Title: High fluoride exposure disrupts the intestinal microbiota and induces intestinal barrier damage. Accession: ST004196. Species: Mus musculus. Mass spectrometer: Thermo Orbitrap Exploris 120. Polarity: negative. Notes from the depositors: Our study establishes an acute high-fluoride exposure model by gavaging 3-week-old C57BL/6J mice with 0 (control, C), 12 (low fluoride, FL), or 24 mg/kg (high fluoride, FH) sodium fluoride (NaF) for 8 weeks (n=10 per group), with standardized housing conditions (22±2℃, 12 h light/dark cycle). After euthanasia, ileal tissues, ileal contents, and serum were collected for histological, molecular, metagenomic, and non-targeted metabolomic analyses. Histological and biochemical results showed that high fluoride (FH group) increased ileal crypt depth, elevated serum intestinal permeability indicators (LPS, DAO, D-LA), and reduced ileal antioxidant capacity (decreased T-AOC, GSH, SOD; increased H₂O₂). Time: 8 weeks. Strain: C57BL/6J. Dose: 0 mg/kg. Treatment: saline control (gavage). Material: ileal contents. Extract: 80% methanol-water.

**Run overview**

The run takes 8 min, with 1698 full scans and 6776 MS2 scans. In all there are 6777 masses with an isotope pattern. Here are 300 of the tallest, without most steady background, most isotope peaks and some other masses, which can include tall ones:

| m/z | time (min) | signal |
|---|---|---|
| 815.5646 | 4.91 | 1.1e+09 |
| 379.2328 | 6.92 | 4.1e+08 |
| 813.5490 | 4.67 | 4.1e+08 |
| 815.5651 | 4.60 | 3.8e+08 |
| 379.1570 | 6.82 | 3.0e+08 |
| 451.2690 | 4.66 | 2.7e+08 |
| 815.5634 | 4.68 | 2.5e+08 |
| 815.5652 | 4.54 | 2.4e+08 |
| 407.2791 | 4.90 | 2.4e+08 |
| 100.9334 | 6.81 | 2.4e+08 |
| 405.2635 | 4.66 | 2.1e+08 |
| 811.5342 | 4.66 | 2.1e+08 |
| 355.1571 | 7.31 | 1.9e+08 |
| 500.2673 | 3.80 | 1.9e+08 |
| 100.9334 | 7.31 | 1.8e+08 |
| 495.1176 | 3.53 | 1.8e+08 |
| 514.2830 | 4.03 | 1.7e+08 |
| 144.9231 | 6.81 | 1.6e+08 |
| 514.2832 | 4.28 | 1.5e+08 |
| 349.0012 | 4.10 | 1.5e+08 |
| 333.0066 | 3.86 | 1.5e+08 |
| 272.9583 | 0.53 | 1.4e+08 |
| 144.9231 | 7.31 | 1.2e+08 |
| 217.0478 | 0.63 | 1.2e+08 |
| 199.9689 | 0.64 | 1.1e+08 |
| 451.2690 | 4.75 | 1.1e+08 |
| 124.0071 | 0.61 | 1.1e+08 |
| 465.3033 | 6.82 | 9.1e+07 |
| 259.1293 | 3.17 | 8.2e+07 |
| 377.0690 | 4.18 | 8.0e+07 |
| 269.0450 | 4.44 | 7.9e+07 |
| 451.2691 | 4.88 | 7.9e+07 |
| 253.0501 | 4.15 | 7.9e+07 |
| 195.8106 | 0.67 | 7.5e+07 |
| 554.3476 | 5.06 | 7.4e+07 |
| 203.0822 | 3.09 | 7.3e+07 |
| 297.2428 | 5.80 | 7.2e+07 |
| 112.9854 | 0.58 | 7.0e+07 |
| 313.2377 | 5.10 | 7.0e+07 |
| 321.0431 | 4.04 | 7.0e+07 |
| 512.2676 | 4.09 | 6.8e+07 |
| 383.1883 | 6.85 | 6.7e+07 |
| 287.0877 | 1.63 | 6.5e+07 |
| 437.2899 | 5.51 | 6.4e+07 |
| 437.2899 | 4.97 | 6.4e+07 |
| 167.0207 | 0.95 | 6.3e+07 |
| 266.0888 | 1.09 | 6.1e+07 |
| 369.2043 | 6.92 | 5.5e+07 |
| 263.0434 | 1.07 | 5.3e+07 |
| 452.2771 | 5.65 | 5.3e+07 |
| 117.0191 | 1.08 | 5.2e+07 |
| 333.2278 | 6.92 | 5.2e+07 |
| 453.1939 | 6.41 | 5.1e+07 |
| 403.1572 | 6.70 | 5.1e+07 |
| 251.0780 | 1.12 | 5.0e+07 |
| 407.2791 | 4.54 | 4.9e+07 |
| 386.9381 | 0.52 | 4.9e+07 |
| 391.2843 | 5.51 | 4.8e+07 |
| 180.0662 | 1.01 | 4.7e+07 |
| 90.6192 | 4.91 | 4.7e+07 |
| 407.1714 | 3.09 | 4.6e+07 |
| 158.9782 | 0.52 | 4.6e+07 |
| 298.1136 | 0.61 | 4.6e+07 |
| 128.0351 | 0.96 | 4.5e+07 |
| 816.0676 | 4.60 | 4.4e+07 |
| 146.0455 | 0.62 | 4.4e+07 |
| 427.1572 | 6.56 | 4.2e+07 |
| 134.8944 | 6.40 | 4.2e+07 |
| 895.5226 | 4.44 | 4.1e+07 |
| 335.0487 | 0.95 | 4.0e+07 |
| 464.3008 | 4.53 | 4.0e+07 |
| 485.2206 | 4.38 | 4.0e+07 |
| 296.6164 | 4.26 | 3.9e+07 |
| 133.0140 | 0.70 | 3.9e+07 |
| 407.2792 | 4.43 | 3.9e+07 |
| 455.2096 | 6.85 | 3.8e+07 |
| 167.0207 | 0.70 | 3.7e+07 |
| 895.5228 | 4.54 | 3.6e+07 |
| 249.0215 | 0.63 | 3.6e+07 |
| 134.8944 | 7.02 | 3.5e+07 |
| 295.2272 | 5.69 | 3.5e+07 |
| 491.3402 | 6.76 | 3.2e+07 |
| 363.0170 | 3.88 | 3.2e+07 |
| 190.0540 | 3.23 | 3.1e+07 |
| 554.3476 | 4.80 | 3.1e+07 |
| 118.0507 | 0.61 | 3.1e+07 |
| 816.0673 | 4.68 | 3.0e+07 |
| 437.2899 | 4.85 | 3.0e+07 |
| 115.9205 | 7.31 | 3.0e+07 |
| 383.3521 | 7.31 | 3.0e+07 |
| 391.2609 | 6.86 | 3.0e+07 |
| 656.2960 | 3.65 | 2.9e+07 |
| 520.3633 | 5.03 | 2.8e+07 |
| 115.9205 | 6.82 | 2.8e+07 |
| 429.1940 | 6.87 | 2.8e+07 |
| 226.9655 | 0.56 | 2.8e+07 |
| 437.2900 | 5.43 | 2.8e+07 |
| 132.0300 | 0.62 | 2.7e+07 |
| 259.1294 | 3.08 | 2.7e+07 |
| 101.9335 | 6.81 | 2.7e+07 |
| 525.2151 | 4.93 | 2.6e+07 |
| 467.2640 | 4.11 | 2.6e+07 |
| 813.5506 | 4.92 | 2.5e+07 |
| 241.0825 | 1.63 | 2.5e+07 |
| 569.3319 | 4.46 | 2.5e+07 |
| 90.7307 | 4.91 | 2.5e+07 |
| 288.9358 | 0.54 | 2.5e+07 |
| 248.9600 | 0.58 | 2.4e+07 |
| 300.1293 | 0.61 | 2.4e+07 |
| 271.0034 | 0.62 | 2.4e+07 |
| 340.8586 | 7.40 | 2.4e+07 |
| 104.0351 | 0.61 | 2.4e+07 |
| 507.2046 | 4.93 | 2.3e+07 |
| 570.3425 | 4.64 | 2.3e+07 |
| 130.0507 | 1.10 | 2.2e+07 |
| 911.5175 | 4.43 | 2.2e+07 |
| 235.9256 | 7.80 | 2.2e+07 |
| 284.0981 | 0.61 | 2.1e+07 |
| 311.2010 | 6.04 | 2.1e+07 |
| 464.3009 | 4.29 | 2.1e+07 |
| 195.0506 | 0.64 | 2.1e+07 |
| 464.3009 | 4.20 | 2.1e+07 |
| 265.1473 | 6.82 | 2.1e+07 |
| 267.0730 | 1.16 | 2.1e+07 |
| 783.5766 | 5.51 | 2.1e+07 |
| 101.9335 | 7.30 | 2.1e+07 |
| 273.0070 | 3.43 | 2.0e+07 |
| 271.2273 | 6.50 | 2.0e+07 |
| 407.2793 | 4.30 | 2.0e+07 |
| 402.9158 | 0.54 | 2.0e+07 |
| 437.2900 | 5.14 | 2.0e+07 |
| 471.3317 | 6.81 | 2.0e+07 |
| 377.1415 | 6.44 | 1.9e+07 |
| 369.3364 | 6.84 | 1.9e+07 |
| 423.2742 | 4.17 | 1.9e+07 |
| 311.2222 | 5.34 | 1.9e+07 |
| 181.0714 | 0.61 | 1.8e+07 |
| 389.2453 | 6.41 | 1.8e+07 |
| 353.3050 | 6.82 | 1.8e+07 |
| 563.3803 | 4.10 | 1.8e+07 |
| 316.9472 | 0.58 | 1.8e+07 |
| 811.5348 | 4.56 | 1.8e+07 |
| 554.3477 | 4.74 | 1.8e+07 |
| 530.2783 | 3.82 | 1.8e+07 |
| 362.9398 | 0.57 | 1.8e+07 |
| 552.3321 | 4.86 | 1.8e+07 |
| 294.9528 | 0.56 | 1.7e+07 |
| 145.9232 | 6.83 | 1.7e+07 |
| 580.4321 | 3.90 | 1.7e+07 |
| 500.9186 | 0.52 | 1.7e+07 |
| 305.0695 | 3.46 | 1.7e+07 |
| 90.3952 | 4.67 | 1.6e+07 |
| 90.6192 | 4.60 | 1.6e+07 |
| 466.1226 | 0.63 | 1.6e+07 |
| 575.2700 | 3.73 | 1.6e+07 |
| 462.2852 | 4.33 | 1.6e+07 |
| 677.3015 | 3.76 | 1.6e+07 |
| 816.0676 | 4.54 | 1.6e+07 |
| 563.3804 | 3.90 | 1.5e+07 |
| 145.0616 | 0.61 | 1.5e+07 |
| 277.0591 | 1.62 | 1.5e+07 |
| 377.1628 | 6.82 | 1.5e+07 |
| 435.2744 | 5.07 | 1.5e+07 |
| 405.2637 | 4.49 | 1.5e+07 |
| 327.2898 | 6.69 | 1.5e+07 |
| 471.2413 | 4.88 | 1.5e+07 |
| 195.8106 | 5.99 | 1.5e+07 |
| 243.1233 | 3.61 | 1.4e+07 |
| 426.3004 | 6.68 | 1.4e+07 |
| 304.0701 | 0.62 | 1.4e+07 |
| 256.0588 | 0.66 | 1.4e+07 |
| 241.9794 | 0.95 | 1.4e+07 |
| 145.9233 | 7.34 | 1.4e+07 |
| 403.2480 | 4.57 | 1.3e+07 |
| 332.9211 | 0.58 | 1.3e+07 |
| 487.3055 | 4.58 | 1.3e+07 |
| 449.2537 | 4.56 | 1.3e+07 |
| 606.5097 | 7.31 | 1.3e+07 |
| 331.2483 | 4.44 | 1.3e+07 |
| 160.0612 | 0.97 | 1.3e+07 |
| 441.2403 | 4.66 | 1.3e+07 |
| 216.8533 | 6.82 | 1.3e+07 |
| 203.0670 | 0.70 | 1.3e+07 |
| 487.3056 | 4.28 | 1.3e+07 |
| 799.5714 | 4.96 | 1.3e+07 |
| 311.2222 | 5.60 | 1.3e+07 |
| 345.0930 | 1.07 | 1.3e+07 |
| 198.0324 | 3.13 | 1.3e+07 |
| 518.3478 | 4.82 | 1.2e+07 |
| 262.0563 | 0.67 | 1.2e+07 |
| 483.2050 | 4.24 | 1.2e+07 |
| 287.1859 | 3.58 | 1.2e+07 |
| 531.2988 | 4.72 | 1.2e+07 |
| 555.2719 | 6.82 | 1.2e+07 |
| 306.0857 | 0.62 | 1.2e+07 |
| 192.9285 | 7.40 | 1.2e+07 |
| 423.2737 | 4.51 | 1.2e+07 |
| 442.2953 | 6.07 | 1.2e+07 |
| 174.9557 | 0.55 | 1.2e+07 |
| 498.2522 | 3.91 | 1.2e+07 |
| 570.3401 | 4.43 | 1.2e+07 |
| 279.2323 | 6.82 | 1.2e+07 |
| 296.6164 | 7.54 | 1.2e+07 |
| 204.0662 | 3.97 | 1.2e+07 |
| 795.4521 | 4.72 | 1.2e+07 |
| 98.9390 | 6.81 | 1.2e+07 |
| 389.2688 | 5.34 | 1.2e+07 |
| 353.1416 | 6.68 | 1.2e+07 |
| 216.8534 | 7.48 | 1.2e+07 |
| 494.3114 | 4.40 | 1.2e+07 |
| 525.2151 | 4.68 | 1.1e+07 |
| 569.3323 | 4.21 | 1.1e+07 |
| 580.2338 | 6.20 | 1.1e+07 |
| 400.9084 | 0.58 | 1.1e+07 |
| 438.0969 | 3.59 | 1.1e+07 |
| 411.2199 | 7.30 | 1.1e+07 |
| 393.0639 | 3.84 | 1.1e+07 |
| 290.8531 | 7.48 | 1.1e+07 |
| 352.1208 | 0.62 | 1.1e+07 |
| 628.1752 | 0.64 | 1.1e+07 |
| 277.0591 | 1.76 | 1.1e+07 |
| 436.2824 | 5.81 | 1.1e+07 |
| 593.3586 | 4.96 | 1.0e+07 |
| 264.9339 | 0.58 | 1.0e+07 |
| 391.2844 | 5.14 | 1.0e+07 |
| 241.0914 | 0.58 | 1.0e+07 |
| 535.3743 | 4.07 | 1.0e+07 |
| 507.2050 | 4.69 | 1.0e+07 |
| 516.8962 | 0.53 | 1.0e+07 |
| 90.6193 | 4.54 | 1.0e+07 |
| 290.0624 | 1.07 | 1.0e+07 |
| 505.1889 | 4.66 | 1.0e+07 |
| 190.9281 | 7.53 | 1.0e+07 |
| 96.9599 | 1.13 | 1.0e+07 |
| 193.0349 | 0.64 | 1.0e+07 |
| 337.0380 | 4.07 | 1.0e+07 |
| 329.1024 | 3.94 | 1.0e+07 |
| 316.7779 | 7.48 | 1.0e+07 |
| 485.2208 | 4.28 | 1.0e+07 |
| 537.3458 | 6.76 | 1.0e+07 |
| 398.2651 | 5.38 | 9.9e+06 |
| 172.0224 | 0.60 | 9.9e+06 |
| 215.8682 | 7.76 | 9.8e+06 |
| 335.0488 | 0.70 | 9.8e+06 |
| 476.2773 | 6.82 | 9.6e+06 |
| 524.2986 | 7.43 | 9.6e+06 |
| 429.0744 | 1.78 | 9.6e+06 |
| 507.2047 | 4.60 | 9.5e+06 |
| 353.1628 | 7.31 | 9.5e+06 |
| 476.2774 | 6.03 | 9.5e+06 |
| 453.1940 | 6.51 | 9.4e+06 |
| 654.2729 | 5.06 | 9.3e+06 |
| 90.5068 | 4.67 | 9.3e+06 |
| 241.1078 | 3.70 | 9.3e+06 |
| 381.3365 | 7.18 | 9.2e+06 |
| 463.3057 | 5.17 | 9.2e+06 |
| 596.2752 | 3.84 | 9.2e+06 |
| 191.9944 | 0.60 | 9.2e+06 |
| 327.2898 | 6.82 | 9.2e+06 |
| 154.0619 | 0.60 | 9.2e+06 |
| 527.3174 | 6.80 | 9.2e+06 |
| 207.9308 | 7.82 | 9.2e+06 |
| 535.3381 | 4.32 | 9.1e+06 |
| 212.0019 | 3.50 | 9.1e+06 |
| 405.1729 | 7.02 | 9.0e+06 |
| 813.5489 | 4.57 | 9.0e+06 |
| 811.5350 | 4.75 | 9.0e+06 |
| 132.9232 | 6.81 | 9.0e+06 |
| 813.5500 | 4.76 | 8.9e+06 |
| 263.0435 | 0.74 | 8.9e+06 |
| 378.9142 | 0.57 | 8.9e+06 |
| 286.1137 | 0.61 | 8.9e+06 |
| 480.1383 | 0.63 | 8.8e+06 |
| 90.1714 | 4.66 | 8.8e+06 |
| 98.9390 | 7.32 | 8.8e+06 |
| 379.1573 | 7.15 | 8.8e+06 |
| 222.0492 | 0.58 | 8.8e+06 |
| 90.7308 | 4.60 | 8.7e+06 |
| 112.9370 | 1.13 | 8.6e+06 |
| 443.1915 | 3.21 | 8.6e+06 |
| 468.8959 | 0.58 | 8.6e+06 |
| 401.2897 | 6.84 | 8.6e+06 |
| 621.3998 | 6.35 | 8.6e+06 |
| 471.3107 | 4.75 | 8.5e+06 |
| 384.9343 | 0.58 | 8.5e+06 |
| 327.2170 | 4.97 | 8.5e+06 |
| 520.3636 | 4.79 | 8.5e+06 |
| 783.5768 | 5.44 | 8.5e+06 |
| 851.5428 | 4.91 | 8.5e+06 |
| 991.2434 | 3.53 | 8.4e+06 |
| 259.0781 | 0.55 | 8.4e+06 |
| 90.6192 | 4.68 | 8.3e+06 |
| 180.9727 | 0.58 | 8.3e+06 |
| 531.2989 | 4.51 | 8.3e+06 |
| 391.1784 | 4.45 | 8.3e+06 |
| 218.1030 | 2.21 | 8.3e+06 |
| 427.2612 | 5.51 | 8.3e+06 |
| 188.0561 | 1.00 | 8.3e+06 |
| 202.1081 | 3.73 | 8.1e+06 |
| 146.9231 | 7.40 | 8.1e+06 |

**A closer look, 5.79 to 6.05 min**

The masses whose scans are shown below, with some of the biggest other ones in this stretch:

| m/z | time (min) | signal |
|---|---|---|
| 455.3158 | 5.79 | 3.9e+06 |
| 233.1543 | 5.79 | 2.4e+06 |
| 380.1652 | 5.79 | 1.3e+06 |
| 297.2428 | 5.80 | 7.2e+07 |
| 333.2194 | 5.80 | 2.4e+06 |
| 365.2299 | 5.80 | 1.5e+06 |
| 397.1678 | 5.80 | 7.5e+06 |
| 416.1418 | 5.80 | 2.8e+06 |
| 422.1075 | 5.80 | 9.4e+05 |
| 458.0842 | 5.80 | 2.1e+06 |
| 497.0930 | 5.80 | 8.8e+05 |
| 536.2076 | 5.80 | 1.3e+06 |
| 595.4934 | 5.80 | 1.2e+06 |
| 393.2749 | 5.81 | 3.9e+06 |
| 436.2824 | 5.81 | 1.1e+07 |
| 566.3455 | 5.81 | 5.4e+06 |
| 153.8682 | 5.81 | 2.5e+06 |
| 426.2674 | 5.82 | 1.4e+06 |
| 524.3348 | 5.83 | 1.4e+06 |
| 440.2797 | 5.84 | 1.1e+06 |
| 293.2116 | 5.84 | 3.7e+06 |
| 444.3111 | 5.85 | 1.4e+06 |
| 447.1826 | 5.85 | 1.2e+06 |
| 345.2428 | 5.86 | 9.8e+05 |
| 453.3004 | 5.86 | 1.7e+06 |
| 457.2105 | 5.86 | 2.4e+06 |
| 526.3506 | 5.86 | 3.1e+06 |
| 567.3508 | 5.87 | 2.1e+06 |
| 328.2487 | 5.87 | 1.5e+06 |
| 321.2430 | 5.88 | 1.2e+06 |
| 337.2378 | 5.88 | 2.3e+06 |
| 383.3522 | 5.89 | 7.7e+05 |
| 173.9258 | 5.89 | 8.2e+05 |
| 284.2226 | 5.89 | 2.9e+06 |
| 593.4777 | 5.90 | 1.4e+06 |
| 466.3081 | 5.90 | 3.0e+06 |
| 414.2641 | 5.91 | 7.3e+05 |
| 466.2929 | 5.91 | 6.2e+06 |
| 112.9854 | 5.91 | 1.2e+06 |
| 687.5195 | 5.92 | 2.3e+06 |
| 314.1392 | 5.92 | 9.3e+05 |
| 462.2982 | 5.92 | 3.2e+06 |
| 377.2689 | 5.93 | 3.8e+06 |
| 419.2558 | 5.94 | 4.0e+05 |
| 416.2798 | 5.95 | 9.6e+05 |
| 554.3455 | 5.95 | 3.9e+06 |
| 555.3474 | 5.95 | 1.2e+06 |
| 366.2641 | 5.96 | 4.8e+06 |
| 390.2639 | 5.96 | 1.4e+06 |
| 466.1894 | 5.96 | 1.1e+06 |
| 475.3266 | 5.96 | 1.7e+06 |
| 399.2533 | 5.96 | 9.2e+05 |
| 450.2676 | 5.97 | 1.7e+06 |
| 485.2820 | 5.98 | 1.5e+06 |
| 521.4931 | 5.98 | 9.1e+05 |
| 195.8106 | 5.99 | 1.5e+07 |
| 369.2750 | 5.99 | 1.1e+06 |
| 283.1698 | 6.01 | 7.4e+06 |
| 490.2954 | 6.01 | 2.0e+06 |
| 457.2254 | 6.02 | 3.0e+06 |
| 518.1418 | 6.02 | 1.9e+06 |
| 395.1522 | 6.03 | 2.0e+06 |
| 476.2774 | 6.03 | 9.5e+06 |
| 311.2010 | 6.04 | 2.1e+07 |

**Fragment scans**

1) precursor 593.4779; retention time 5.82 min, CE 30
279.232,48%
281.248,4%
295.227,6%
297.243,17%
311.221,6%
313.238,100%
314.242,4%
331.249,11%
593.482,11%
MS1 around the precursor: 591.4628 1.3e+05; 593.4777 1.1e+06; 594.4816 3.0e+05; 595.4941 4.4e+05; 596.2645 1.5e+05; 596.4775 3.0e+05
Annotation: Ion formula C36H65O6-; adduct and structure open. (p = 1.00). Likely class: Fatty Acyls.
Peak assignments:
- 279.232 C18H31O2-
- 281.248 C18H33O2-
- 295.227 C18H31O3-
- 297.243 C18H33O3-
- 313.238 C18H33O4-
- 331.249 C18H35O5-
- 593.482 C36H65O6- (precursor)

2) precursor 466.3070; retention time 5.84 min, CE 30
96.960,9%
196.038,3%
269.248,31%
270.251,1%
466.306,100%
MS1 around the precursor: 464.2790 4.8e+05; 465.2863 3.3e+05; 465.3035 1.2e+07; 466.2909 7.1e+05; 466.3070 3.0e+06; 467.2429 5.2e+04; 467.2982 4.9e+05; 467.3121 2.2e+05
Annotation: Ion C27H45O4S-, likely [M-H]- of C27H46O4S; structure open. (p = 0.79) Likely class: Steroids and steroid derivatives. What was isolated is the M+1 isotope of that ion.

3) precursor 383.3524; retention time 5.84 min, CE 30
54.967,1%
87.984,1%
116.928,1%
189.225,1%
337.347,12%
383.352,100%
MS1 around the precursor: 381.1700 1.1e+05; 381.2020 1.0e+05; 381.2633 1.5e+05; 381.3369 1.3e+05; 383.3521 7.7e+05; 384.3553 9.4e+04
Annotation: Ion formula C24H47O3-; adduct and structure open. (p = 0.99). Likely class: Fatty Acyls.
Peak assignments:
- 337.347 C23H45O- (loss of CH2O2)
- 383.352 C24H47O3- (precursor)

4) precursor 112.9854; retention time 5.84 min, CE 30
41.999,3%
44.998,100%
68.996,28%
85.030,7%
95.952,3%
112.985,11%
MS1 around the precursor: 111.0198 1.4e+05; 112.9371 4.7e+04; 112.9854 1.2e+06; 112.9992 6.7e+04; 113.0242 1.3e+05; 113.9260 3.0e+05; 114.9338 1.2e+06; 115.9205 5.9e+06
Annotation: Ion formula C2F3O2-; adduct and structure open. Some main peaks are unassigned, so the spectrum may be mixed.

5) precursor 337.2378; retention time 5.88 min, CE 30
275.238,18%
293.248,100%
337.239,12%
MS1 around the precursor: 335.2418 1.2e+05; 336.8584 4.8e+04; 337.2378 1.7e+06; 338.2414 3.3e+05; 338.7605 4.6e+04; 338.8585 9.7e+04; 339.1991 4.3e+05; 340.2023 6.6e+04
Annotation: Ion C20H33O4-, likely [M-H]- of C20H34O4; structure open. (p = 0.99).
Peak assignments:
- 275.238 C19H31O- (loss of CH2O3)
- 293.248 C19H33O2- (loss of CO2)
- 337.239 C20H33O4- (precursor)

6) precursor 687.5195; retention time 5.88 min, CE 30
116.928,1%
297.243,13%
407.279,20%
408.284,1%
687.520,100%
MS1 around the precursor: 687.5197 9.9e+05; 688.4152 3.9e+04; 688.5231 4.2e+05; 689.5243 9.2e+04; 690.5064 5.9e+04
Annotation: Tentative composition C42H71O7-. (p = 0.66).
Peak assignments:
- 297.243 C18H33O3-
- 407.279 C24H39O5-
- 687.520 C42H71O7- (precursor)

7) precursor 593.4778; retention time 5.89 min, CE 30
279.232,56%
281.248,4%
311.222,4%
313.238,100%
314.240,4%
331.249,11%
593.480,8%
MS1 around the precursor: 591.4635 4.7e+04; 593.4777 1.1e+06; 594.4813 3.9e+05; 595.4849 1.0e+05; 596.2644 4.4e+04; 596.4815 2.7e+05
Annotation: Ion formula C36H65O6-; adduct and structure open. (p = 1.00). Likely class: Fatty Acyls.
Peak assignments:
- 279.232 C18H31O2-
- 313.238 C18H33O4-
- 331.249 C18H35O5-
- 593.480 C36H65O6- (precursor)

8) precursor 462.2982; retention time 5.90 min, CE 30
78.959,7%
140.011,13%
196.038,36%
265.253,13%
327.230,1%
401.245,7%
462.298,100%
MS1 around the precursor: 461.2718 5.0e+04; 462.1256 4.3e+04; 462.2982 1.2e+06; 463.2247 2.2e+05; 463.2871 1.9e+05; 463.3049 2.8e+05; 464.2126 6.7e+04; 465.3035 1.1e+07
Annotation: Ion formula C23H45NO6P-; adduct and structure open. (p = 0.99). Likely class: Glycerophospholipids.
Peak assignments:
- 78.959 O3P-
- 140.011 C2H7NO4P-
- 196.038 C5H11NO5P-
- 265.253 C18H33O-
- 401.245 C21H38O5P- (loss of C2H7NO)
- 462.298 C23H45NO6P- (precursor)

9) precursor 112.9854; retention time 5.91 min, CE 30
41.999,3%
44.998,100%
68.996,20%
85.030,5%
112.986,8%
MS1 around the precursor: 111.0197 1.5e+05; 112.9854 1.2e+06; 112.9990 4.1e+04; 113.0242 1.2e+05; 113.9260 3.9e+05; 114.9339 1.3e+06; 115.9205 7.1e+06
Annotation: Ion formula C2F3O2-; adduct and structure open. Some main peaks are unassigned, so the spectrum may be mixed.

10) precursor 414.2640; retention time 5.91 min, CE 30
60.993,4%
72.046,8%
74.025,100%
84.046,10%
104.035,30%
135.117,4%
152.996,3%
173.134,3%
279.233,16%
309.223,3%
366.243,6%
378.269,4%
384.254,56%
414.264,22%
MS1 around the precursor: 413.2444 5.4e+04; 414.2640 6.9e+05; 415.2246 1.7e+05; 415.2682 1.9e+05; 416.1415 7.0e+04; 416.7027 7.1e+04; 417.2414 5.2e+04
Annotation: Likely the lipid FA 22:6 amide of serine (C25H37NO4, [M-H]-). (p = 0.83).
Peak assignments:
- 72.046 C3H6NO-
- 74.025 C2H4NO2-
- 84.046 C4H6NO-
- 104.035 C3H6NO3-
- 135.117 C10H15-
- 279.233 C18H31O2-
- 366.243 C24H32NO2- (loss of CH4O2)
- 384.254 C24H34NO3- (loss of CH2O)
- 414.264 C25H36NO4- (precursor)

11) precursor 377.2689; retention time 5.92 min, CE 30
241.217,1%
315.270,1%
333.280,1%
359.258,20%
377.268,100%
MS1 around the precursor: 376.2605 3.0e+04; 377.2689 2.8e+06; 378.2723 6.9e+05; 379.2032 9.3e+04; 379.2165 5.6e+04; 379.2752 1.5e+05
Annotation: Tentatively Meteneprost, C=C1CC(O)C(C=CC(O)C(C)(C)CCCC)C1CC=CCCCC(=O)O (C23H38O4, [M-H]-). (p = 0.68).
Peak assignments:
- 315.270 C22H35O- (loss of CH2O3)
- 333.280 C22H37O2- (loss of CO2)
- 359.258 C23H35O3- (loss of H2O)
- 377.268 C23H37O4- (precursor)
Ranked candidates for C23H38O4 [M-H]-:
- Meteneprost, C=C1CC(O)C(C=CC(O)C(C)(C)CCCC)C1CC=CCCCC(=O)O (68%)
- other (32%)

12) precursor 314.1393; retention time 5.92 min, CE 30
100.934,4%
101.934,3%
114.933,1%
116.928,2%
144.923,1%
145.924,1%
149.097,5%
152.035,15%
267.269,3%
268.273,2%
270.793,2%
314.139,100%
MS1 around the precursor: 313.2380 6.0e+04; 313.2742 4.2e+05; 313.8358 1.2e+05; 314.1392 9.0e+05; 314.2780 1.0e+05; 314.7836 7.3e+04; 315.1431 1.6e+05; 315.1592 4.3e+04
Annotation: Ion C18H20NO4-, likely [M-H]- of C18H21NO4; structure open. (p = 0.91).
Peak assignments:
- 149.097 C10H13O-
- 152.035 C7H6NO3-
- 314.139 C18H20NO4- (precursor)
Ranked candidates for C18H21NO4 [M-H]-:
- Cc1cc([N+](=O)[O-])cc(Cc2cc(C(C)(C)C)ccc2O)c1O (in silico) (12%)
- other (88%)

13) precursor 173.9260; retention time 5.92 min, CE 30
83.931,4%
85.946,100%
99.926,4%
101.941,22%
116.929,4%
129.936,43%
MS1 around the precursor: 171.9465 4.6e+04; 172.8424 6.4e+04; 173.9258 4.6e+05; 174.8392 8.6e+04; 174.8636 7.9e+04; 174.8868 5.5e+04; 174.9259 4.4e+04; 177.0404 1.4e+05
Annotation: Reads as inorganic or metal-containing ion. (p = 0.80)

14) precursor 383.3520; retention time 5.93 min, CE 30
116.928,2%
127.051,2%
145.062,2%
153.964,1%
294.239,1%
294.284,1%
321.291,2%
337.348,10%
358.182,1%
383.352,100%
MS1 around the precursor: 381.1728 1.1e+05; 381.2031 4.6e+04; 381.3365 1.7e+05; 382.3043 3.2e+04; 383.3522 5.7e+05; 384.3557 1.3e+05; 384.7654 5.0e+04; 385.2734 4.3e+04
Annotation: Ion formula C24H47O3-; adduct and structure open.

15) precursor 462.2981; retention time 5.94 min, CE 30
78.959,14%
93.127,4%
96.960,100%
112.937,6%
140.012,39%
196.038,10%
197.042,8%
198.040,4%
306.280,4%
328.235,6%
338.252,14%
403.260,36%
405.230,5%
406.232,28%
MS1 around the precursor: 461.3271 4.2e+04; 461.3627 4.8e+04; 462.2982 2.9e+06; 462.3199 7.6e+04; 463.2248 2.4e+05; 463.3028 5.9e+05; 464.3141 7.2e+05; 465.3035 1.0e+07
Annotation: Ion formula C23H45NO6P-; adduct and structure open. This scan alone may not settle the call. Some main peaks are unassigned, so the spectrum may be mixed.

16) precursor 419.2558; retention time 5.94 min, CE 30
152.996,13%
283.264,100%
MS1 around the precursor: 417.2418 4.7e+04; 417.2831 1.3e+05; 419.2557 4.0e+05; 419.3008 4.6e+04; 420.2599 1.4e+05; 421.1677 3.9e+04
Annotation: Tentatively CPA(18:0/0:0), CCCCCCCCCCCCCCCCCC(=O)OCC1COP(=O)(O)O1 or a related isomer (C21H41O6P, [M-H]-). (p = 0.59). Likely class: Glycerophospholipids.
Peak assignments:
- 152.996 C3H6O5P-
- 283.264 C18H35O2-

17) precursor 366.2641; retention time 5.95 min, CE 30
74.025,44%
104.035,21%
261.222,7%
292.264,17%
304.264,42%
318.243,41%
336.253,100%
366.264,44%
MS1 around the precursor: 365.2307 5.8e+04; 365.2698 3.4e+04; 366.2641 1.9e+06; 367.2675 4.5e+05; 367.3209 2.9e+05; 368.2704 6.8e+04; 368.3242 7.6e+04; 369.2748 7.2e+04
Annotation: Tentatively the lipid FA 18:2 amide of serine (C21H37NO4, [M-H]-). (p = 0.65).
Peak assignments:
- 74.025 C2H4NO2-
- 104.035 C3H6NO3-
- 261.222 C18H29O-
- 292.264 C19H34NO- (loss of C2H2O3)
- 304.264 C20H34NO- (loss of CH2O3)
- 318.243 C20H32NO2- (loss of CH4O2)
- 336.253 C20H34NO3- (loss of CH2O)
- 366.264 C21H36NO4- (precursor)

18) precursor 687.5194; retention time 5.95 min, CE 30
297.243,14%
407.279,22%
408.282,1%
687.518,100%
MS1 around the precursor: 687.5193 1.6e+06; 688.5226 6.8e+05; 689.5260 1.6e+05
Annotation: Tentative composition C42H71O7-. (p = 0.66).
Peak assignments:
- 297.243 C18H33O3-
- 407.279 C24H39O5-
- 687.518 C42H71O7- (precursor)

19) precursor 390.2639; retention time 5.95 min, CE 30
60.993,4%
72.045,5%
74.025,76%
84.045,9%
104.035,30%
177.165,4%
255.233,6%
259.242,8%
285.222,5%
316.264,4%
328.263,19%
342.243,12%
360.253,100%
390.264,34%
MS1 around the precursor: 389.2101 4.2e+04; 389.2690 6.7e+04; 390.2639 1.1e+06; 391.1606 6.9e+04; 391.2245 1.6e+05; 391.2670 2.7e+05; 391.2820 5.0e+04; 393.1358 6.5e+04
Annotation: Tentatively the lipid FA 20:4 amide of serine (C23H37NO4, [M-H]-). (p = 0.67).
Peak assignments:
- 60.993 CHO3-
- 72.045 C3H6NO-
- 74.025 C2H4NO2-
- 84.045 C4H6NO-
- 104.035 C3H6NO3-
- 255.233 C16H31O2-
- 259.242 C19H31-
- 285.222 C20H29O-
- 342.243 C22H32NO2- (loss of CH4O2)
- 360.253 C22H34NO3- (loss of CH2O)
- 390.264 C23H36NO4- (precursor)

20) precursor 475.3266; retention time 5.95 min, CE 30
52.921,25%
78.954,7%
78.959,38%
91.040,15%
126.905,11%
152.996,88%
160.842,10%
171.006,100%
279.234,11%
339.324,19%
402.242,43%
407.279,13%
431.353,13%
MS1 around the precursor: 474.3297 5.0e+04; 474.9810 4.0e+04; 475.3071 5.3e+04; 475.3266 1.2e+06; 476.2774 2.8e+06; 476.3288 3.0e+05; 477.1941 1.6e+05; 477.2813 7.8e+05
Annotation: Tentative composition C25H47O8-. This scan alone may not settle the call. Some main peaks are unassigned, so the spectrum may be mixed.

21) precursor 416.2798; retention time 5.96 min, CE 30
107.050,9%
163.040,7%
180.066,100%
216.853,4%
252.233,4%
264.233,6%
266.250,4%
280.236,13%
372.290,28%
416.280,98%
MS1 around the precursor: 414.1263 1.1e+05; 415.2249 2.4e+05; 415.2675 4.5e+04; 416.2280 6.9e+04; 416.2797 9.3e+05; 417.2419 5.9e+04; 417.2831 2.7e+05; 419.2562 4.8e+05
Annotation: Tentatively the lipid FA 16:1 amide of tyrosine (C25H39NO4, [M-H]-). (p = 0.60).
Peak assignments:
- 107.050 C7H7O-
- 163.040 C9H7O3-
- 180.066 C9H10NO3-
- 264.233 C17H30NO-
- 372.290 C24H38NO2- (loss of CO2)
- 416.280 C25H38NO4- (precursor)

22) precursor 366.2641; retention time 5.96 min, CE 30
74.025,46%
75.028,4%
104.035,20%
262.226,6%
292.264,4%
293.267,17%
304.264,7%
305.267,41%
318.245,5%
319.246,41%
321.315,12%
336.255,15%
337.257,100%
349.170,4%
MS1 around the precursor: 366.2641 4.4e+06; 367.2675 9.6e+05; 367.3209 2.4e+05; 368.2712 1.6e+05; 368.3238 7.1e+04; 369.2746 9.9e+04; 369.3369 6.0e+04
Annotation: Ion formula C21H36NO4-; adduct and structure open. Some main peaks are unassigned, so the spectrum may be mixed.

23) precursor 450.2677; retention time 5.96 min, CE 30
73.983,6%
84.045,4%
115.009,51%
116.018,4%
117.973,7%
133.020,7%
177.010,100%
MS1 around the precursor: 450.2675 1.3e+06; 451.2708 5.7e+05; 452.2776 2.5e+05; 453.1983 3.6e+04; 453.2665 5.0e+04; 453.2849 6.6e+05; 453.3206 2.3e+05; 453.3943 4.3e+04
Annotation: Likely CC(=O)NC(CS(=O)CC=C(C)CCC=C(C)CCC=C(C)CCC=C(C)C)C(=O)O (C25H41NO4S, [M-H]-). (p = 0.72).
Ranked candidates for C25H41NO4S [M-H]-:
- CC(=O)NC(CS(=O)CC=C(C)CCC=C(C)CCC=C(C)CCC=C(C)C)C(=O)O (72%)
- other (28%)

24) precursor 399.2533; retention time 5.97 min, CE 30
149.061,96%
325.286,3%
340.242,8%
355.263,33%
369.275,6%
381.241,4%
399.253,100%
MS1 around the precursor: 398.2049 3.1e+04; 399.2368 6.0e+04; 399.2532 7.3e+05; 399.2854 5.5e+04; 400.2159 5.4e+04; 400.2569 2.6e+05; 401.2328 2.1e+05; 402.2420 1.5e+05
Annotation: Ion C25H35O4-, likely [M-H]- of C25H36O4; structure open. (p = 0.98).
Peak assignments:
- 149.061 C9H9O2-
- 355.263 C24H35O2- (loss of CO2)
- 399.253 C25H35O4- (precursor)

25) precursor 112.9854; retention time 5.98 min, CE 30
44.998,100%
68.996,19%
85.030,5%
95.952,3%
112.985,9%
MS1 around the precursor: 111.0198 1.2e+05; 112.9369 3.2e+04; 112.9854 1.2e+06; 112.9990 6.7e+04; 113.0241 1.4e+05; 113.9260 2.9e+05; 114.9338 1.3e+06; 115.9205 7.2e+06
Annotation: Ion formula C2F3O2-; adduct and structure open. Some main peaks are unassigned, so the spectrum may be mixed.

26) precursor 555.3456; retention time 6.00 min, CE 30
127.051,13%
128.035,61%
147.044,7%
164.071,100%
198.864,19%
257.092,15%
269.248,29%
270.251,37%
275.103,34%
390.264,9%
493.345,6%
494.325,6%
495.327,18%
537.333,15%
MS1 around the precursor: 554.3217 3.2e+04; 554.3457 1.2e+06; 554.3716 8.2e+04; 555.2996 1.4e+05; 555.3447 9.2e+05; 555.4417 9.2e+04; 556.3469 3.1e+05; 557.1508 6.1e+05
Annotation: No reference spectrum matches. No formula scored well.

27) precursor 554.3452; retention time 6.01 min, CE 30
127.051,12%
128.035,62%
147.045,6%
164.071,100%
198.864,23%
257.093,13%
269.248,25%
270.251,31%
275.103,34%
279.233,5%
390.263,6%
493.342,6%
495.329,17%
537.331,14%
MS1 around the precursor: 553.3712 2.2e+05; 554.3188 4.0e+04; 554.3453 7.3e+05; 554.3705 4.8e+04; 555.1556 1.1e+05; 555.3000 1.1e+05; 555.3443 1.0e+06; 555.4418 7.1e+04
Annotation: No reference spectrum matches. No formula scored well.

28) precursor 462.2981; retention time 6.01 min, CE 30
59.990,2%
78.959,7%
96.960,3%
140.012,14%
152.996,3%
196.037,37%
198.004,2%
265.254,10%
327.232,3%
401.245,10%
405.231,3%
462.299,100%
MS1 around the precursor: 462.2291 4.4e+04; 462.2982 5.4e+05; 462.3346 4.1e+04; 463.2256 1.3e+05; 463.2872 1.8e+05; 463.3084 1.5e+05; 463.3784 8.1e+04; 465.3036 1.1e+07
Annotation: Ion formula C23H45NO6P-; adduct and structure open. (p = 0.99). Likely class: Glycerophospholipids.
Peak assignments:
- 78.959 O3P-
- 140.012 C2H7NO4P-
- 152.996 C3H6O5P-
- 196.037 C5H11NO5P-
- 265.254 C18H33O-
- 327.232 C22H31O2-
- 401.245 C21H38O5P- (loss of C2H7NO)
- 462.299 C23H45NO6P- (precursor)

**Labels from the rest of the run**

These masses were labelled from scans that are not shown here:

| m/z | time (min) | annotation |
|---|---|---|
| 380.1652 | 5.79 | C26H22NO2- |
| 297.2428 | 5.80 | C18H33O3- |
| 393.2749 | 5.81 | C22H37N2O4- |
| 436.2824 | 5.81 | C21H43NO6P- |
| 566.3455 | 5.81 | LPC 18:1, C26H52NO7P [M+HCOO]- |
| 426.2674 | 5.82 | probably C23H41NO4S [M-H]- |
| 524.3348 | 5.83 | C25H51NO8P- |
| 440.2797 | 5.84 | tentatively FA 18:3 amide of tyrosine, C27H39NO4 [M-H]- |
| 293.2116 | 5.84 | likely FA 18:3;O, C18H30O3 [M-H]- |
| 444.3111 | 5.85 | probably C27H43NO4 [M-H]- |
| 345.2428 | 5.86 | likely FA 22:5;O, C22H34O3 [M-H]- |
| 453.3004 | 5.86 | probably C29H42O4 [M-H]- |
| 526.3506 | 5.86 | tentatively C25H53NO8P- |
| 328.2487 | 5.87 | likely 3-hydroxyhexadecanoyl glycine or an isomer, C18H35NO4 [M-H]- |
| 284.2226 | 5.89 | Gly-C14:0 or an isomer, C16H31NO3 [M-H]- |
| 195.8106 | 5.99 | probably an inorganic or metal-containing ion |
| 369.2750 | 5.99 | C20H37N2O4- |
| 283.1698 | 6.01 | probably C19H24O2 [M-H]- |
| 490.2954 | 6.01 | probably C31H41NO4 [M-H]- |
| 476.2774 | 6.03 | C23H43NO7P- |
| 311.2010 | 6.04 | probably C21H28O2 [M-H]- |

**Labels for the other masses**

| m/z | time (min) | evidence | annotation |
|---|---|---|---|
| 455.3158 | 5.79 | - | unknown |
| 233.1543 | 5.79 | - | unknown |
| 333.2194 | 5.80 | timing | probably [M+Cl]- of the molecule that gives 297.2428 (C18H34O3) |
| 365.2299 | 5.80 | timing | probably [M-H+HCOONa]- of the molecule that gives 297.2428 (C18H34O3) |
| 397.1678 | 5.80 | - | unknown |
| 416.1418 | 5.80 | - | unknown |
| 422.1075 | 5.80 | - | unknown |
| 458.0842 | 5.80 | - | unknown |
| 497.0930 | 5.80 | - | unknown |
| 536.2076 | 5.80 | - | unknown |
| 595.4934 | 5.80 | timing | probably [2M-H]- of the molecule that gives 297.2428 (C18H34O3) |
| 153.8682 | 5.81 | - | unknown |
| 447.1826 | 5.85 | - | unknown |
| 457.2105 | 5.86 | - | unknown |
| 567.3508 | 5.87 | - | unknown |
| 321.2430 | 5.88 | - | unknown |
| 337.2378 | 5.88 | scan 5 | probably C20H34O4 [M-H]- |
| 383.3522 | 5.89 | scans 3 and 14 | C24H47O3- |
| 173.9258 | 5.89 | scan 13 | probably an inorganic or metal-containing ion |
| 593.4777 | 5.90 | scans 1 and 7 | C36H65O6- |
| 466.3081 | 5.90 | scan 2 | perhaps an isotope peak of C27H45O4S- |
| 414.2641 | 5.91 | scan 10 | likely FA 22:6 amide of serine, C25H37NO4 [M-H]- |
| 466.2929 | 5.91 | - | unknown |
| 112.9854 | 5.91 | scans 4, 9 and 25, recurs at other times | probably C2F3O2- (the spectrum may be mixed) (perhaps background, or a peak's tail) |
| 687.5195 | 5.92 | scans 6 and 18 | tentatively C42H71O7- |
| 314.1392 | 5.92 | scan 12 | probably C18H21NO4 [M-H]- |
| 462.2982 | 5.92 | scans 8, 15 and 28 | C23H45NO6P- |
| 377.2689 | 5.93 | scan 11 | tentatively Meteneprost, C23H38O4 [M-H]- |
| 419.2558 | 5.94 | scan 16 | tentatively CPA(18:0/0:0) or an isomer, C21H41O6P [M-H]- |
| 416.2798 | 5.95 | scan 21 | tentatively FA 16:1 amide of tyrosine, C25H39NO4 [M-H]- |
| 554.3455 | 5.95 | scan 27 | unknown |
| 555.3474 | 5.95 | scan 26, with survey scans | probably an isotope peak of 554.3455 |
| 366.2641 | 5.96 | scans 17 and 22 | tentatively FA 18:2 amide of serine, C21H37NO4 [M-H]- |
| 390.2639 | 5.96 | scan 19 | tentatively FA 20:4 amide of serine, C23H37NO4 [M-H]- |
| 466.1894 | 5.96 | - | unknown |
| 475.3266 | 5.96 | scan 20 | tentatively C25H47O8- (the spectrum may be mixed) |
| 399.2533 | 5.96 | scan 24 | probably C25H36O4 [M-H]- |
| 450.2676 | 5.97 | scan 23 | likely CC(=O)NC(CS(=O)CC=C(C)CCC=C(C)CCC=C(C)CCC=C(C)C)C(=O)O, C25H41NO4S [M-H]- |
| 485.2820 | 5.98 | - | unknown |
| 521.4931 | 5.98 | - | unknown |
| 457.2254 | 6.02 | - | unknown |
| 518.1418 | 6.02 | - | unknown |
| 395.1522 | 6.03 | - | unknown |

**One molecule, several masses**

- At 5.80 min, 4 masses probably come from one molecule, C18H34O3: 297.2428 [M-H]-, 333.2194 [M+Cl]-, 365.2299 [M-H+HCOONa]- and 595.4934 [2M-H]-.